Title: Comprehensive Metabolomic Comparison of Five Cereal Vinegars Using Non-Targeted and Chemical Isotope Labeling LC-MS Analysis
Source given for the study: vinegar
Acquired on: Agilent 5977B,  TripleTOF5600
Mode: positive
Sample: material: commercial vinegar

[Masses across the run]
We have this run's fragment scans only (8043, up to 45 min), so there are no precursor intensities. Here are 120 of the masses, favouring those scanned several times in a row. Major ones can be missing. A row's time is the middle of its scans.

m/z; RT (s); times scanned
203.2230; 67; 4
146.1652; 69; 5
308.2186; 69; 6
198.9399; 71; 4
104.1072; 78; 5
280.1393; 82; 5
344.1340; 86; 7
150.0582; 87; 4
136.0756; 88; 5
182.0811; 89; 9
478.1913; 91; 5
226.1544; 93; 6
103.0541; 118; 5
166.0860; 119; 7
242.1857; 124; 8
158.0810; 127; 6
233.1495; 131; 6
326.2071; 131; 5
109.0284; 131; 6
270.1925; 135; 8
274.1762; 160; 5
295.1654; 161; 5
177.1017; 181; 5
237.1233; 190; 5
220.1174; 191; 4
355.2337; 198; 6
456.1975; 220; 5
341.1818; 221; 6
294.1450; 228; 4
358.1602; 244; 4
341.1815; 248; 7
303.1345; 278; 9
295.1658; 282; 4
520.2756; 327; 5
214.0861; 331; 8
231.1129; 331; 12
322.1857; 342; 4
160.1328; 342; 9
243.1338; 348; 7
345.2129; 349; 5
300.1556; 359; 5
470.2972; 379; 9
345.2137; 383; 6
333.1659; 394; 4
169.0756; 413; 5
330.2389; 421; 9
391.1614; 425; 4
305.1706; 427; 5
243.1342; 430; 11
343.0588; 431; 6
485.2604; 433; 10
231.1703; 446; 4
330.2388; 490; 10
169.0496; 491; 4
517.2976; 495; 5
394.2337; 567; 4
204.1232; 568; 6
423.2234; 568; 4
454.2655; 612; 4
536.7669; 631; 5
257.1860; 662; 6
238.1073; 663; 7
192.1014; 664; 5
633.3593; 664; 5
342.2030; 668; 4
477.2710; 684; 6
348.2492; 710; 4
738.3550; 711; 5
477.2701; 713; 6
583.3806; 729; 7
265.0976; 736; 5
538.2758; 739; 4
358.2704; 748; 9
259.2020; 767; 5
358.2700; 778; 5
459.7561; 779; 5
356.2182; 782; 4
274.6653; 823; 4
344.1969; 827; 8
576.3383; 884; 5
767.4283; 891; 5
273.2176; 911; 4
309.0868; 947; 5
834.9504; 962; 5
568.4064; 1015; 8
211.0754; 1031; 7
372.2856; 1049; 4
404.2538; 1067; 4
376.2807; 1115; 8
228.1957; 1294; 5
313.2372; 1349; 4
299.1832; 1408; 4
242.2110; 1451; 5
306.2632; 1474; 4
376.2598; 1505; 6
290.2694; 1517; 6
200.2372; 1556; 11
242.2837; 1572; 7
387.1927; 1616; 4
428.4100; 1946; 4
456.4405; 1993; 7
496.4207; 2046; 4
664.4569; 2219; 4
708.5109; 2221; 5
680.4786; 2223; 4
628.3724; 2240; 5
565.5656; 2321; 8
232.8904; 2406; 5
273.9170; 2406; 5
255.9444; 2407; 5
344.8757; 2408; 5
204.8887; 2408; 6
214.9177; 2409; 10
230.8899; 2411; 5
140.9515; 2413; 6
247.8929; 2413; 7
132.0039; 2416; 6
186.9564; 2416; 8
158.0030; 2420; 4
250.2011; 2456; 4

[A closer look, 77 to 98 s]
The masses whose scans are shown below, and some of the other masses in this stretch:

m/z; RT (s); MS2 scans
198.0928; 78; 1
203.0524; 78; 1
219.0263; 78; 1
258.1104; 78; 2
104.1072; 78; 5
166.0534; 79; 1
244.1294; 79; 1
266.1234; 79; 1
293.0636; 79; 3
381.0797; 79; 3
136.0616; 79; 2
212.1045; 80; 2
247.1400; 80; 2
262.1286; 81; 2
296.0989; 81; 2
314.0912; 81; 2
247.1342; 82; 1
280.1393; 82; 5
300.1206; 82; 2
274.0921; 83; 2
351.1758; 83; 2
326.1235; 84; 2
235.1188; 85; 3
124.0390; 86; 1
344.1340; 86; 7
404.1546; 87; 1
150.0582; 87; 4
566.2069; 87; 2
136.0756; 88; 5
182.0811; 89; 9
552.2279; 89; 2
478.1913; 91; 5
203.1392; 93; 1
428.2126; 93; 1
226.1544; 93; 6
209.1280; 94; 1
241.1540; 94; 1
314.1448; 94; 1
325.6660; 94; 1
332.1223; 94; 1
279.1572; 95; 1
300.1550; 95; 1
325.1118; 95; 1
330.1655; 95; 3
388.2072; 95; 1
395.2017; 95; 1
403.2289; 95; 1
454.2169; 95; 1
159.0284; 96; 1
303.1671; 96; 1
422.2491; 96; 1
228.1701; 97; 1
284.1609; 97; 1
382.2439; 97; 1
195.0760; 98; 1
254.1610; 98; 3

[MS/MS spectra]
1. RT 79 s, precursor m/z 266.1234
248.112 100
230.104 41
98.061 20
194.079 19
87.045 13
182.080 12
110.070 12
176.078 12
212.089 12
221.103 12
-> Precursor loses 2 H2O to 230.104, CH3NO to 221.103. Best ion formula, uncertain: C10H20NO7+. The call may need more than this one scan. (p = 0.61).
Chance of each structure for C10H19NO7 [M+H]+:
  O=C(O)CCCNCC1(O)OCC(O)C(O)C1O 18%
  1-[(3-carboxypropyl)amino]-1-deoxy-fructofuranose, O=C(O)CCCNCC1(O)OC(CO)C(O)C1O 7%
  other 75%

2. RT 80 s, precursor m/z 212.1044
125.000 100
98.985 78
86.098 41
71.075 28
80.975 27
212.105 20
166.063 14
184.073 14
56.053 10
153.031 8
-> Precursor loses C2H4 to 184.073, C2H6O to 166.063. Assigned ions: 166.063 C5H13NO3P+, 125.000 C2H6O4P+, 98.985 H4O4P+. Likely formula C7H19NO4P ([M]+, ion C7H19NO4P+). (p = 0.75). Likely class: Organic phosphoric acids and derivatives.
Chance of each structure for C7H19NO4P [M]+:
  2-[ethoxy(hydroxy)phosphoryl]oxyethyl-trimethylazanium, CCOP(=O)(O)OCC[N+](C)(C)C 34%
  other 66%

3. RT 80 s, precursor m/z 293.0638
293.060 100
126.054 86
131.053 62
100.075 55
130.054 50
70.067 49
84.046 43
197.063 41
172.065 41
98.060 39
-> Formula: undetermined. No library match.

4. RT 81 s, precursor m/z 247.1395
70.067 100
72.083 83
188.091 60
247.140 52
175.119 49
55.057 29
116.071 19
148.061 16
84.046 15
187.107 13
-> Likely formula C9H18N4O4 ([M+H]+, ion C9H19N4O4+).

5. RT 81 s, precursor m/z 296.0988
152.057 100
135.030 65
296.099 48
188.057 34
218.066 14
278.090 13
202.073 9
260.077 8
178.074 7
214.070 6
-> Precursor loses H2O to 278.090. Assigned ions: 278.090 C11H12N5O4+, 260.077 C11H10N5O3+, 202.073 C9H8N5O+, 152.057 C5H6N5O+. Likely formula C11H13N5O5 ([M+H]+, ion C11H14N5O5+). (p = 0.88)

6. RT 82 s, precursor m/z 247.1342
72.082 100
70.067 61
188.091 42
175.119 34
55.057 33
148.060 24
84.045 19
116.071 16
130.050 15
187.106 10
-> By mass alone: 84.045 C4H6NO+. Often a marker: 84.045 (glutamate or glutamine fragment); isomers are possible. Formula: undetermined. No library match.

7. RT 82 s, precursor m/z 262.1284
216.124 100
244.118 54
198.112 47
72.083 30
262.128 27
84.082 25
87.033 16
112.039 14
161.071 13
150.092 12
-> Fragment formulas: 244.118 C11H18NO5+, 216.124 C10H18NO4+, 198.112 C10H16NO3+. Composition C11H20NO6+; not identified further. (p = 1.00).
Chance of each structure for C11H21NO7 [M+H-H2O]+:
  N-(1-Deoxy-1-fructosyl)valine, CC(C)C(NCC1(O)OC(CO)C(O)C1O)C(=O)O 15%
  CC(C)C(NCC(=O)C(O)C(O)C(O)CO)C(=O)O 10%
  N-(1-deoxy-fructopyranos-1-yl)-valine betaine, CC(C)C(NCC1(O)OCC(O)C(O)C1O)C(=O)O 4%
  other 71%

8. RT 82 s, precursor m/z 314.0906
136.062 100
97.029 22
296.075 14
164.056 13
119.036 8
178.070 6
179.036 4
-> Putatively 5'-Deoxy-5'-(methylsulfinyl)adenosine (C11H15N5O4S, [M+H]+): CS(=O)CC1OC(n2cnc3c(N)ncnc32)C(O)C1O

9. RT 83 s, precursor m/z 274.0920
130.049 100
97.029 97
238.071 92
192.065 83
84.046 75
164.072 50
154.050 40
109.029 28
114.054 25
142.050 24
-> Precursor loses 2 H2O to 238.071, C5H8O4 to 142.050. Best ion formula, uncertain: C11H16NO7+. Another ion of the same compound would help confirm this. (p = 0.64)

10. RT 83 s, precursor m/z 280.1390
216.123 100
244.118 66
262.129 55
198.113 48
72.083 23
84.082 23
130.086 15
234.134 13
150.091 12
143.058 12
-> Fragment formulas: 262.129 C11H20NO6+, 244.118 C11H18NO5+, 216.123 C10H18NO4+. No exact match. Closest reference: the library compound, CC(C)(C)C(N)C(=O)OCC(=O)C(O)C(O)C(O)CO ([M+H]+ 294.1547), shifted by -14.0157 (-CH2). That gives C11H21NO7 ([M+H]+). Most simply one CH2 fewer (demethylated form or lower homolog), position undetermined. The scaffold is a hypothesis.

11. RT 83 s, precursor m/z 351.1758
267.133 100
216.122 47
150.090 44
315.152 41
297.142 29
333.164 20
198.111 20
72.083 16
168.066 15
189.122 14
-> Precursor loses C6H10O5 to 189.122. By mass alone: 168.066 C8H10NO3+. Formula: undetermined. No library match.

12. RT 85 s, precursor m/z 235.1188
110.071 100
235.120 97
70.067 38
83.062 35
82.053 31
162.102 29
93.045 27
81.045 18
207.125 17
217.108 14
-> Assigned product ions: 217.108 C11H13N4O+, 207.125 C10H15N4O+, 162.102 C9H12N3+, 110.071 C5H8N3+, 93.045 C5H5N2+, 81.045 C4H5N2+. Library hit: Cyclo(his-pro); C11H14N4O2; [M+H]+; O=C1NC(Cc2cnc[nH]2)C(=O)N2CCCC12. Regioisomers cannot be ruled out by MS2.

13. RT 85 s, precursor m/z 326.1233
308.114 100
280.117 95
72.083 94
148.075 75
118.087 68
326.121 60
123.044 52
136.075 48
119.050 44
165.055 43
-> Precursor loses H2O to 308.114, C8H13NO5 to 123.044. By mass alone: 118.087 C5H12NO2+. Formula: undetermined. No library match.

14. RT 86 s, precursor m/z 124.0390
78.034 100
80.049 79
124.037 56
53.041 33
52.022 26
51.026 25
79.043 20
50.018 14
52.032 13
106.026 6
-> Fragment formulas: 80.049 C5H6N+, 78.034 C5H4N+. nicotinic acid, C6H5NO2, [M+H]+, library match (level 2). SMILES O=C(O)c1cccnc1

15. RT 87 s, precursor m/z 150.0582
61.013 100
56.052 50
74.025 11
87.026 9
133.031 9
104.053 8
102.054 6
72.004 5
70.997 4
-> Composition C5H12NO2S+; not identified further. A better scan would help confirm this. Some main peaks are unassigned, so the spectrum may be mixed.

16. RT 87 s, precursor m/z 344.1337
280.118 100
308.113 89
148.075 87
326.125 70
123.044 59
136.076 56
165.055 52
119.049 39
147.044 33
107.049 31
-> Precursor loses H2O to 326.125, 2 H2O to 308.113, CH2O2 + H2O to 280.118. Peaks explained: 326.125 C15H20NO7+, 308.113 C15H18NO6+, 280.118 C14H18NO5+, 148.075 C9H10NO+, 136.076 C8H10NO+, 123.044 C7H7O2+. Likely formula C15H21NO8 ([M+H]+, ion C15H22NO8+). (p = 0.97). Likely class: Carboxylic acids and derivatives.
Chance of each structure for C15H21NO8 [M+H]+:
  N-(1-deoxy-fructopyranos-1-yl)-tyrosine betaine, O=C(O)C(Cc1ccc(O)cc1)NCC1(O)OCC(O)C(O)C1O 18%
  N-Fructosyl tyrosine, O=C(O)C(Cc1ccc(O)cc1)NCC1(O)OC(CO)C(O)C1O 17%
  O=C(O)C(Cc1ccc(O)cc1)NCC(=O)C(O)C(O)C(O)CO 3%
  other 62%

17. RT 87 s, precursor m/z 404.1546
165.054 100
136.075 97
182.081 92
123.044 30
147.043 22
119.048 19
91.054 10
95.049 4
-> Assigned product ions: 182.081 C9H12NO3+, 165.054 C9H9O3+, 136.075 C8H10NO+, 123.044 C7H7O2+. Best ion formula, uncertain: C17H26NO10+. (p = 0.52)

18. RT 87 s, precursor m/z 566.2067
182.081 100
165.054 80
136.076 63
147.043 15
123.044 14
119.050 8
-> Peaks explained: 182.081 C9H12NO3+, 165.054 C9H9O3+, 147.043 C9H7O2+, 123.044 C7H7O2+. Precursor ion composition C23H36NO15+; no structure assigned.

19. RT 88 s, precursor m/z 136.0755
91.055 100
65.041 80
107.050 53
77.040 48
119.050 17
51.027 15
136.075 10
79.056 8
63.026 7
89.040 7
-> Fragment formulas: 119.050 C8H7O+, 107.050 C7H7O+, 91.055 C7H7+, 89.040 C7H5+. Composition C8H10NO+; not identified further. May be an in-source fragment. (p = 1.00)

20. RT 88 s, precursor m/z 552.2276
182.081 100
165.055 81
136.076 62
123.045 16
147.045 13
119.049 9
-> Assigned product ions: 182.081 C9H12NO3+, 165.055 C9H9O3+. Level 4: C23H38NO14+.

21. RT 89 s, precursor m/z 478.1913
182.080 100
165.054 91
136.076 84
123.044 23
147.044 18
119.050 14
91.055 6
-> Best ion formula, uncertain: C20H32NO12+. (p = 0.74)

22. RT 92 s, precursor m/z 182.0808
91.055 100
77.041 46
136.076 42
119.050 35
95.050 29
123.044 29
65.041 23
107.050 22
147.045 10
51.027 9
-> Precursor loses H2O + NH3 to 147.045, CH2O2 to 136.076, C2H5NO2 to 107.050. Fragments: 136.076 C8H10NO+, 119.050 C8H7O+. Composition C9H12NO3+; not identified further.

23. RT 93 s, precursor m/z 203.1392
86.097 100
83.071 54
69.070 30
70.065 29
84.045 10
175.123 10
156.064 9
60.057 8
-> Fragments: 86.097 C5H12N+, 69.070 C5H9+. Likely formula C9H18N2O3 ([M+H]+, ion C9H19N2O3+). (p = 0.89).
Chance of each structure for C9H18N2O3 [M+H]+:
  Leu-ala, CC(C)CC(N)C(=O)NC(C)C(=O)O 12%
  Ala-Ile, CCC(C)C(NC(=O)C(C)N)C(=O)O 9%
  2-[[(2S)-2-amino-3,3-dimethylbutanoyl]amino]propanoic acid, CC(NC(=O)C(N)C(C)(C)C)C(=O)O 5%
  H-ile-ala-oh, CCC(C)C(N)C(=O)NC(C)C(=O)O 4%
  other 70%

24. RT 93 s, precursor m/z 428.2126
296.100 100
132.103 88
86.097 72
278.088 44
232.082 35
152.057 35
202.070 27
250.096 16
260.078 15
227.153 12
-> By mass alone: 132.103 C6H14NO2+, 86.097 C5H12N+. Often a marker: 86.097 (leucine or isoleucine immonium); isomers are possible. Formula: undetermined. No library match.

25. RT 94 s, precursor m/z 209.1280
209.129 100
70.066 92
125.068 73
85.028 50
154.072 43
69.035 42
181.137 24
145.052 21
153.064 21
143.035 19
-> Assigned ions: 85.028 C4H5O2+, 70.066 C4H8N+, 69.035 C4H5O+. Best ion formula, uncertain: C11H17N2O2+.

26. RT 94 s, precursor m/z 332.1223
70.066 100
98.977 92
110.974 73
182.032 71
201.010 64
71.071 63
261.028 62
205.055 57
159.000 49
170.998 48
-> Formula: undetermined. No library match.

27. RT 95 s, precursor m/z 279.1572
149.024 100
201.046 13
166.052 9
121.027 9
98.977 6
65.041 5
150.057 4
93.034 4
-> Formula: undetermined. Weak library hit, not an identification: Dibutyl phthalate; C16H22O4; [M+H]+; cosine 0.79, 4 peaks.

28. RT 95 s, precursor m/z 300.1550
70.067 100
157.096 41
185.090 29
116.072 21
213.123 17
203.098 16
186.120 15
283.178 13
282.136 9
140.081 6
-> Assigned product ions: 213.123 C10H17N2O3+, 116.072 C5H10NO2+. Best ion formula, uncertain: C13H22N3O5+.

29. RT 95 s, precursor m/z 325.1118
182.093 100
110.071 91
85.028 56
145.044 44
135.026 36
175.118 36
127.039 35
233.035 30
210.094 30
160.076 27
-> By mass alone: 127.039 C6H7O3+, 110.071 C5H8N3+, 85.028 C4H5O2+. Often a marker: 110.071 (histidine immonium); isomers are possible. Formula: undetermined. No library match.

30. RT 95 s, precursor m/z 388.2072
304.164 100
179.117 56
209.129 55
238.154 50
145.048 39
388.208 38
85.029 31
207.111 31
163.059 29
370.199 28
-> Candidate ion formulas, none certain: C17H30N3O7+ 0.52. If right, neutral C17H29N3O7, [M+H]+. Assuming C17H30N3O7+: fragments: 370.199 C17H28N3O6+, 209.129 C11H17N2O2+, 179.117 C10H15N2O+, 85.029 C4H5O2+. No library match.

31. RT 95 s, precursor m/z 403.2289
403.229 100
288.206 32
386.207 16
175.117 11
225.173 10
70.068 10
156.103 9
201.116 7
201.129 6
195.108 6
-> Best ion formula, uncertain: C16H31N6O6+. A better scan would help confirm this.

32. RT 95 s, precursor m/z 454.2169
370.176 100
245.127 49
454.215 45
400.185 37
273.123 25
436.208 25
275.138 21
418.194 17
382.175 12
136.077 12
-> Precursor loses H2O to 436.208, 3 H2O to 400.185. By mass alone: 136.077 C8H10NO+. Formula: undetermined. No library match.

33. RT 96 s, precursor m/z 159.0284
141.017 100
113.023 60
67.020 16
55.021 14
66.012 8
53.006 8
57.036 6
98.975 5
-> Precursor loses CH2O2 to 113.023. Likely formula C6H6O5 ([M+H]+, ion C6H7O5+).

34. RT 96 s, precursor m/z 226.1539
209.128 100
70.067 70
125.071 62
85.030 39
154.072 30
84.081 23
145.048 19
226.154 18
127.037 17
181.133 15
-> Precursor loses NH3 to 209.128, CH3NO to 181.133. By mass alone: 84.081 C5H10N+. Often a marker: 84.081 (lysine or pipecolate immonium); isomers are possible. Formula: undetermined. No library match.

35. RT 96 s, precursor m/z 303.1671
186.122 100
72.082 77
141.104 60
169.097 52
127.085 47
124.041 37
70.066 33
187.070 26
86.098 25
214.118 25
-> Formula: undetermined. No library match.

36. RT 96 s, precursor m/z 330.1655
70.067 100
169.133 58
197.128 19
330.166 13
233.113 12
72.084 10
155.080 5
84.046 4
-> Best ion formula, uncertain: C14H24N3O6+. Another ion of the same compound would help confirm this.

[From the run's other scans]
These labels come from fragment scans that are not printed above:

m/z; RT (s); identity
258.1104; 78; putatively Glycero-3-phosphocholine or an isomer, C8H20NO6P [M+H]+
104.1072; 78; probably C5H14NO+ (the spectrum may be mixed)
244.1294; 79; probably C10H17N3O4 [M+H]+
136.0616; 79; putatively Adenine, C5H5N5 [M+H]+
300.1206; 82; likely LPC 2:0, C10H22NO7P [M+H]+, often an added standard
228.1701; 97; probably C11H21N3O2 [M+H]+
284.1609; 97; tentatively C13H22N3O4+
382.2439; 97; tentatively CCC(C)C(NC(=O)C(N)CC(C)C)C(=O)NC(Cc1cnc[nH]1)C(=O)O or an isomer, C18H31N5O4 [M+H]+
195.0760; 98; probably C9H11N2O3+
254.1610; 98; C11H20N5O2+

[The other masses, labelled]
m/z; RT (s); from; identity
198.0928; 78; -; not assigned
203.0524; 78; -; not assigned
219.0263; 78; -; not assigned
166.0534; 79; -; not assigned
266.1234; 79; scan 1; tentatively C10H20NO7+
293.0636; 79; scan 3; not assigned
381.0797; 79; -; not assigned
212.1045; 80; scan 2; probably C7H19NO4P [M]+
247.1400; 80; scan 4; probably C9H18N4O4 [M+H]+
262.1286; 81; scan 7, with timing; probably [M+H-H2O]+ of the molecule that gives 280.1393 (C11H21NO7)
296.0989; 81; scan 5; probably C11H13N5O5 [M+H]+
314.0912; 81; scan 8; putatively 5'-Deoxy-5'-(methylsulfinyl)adenosine, C11H15N5O4S [M+H]+
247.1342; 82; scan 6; not assigned
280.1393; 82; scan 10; probably C11H21NO7 [M+H]+
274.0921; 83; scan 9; tentatively C11H16NO7+
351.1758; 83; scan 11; not assigned
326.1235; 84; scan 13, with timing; probably [M+H-H2O]+ of the molecule that gives 344.1340 (C15H21NO8)
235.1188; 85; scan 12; putatively Cyclo(his-pro), C11H14N4O2 [M+H]+
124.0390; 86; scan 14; putatively nicotinic acid, C6H5NO2 [M+H]+
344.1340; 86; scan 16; probably C15H21NO8 [M+H]+
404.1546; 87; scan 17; tentatively C17H26NO10+
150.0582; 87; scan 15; probably C5H12NO2S+ (the spectrum may be mixed)
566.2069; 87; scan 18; C23H36NO15+
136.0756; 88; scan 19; C8H10NO+
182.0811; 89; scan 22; probably C9H12NO3+
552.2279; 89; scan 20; C23H38NO14+
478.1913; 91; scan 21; tentatively C20H32NO12+
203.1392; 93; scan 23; probably C9H18N2O3 [M+H]+
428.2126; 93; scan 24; not assigned
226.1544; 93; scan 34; not assigned
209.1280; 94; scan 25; tentatively C11H17N2O2+
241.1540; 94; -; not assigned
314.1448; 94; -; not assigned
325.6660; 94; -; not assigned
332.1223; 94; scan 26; not assigned
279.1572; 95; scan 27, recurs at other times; not assigned (perhaps background, or a peak's tail)
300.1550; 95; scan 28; tentatively C13H22N3O5+
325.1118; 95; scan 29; not assigned
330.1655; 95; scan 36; tentatively C14H24N3O6+
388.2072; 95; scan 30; not assigned
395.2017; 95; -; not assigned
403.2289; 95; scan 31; tentatively C16H31N6O6+
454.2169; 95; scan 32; not assigned
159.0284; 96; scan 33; probably C6H6O5 [M+H]+
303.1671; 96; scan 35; not assigned
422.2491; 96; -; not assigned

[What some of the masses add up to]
- At 82 s, 2 masses probably come from one molecule, C11H21NO7: 280.1393 [M+H]+ and 262.1286 [M+H-H2O]+.
- At 86 s, 2 masses probably come from one molecule, C15H21NO8: 344.1340 [M+H]+ and 326.1235 [M+H-H2O]+.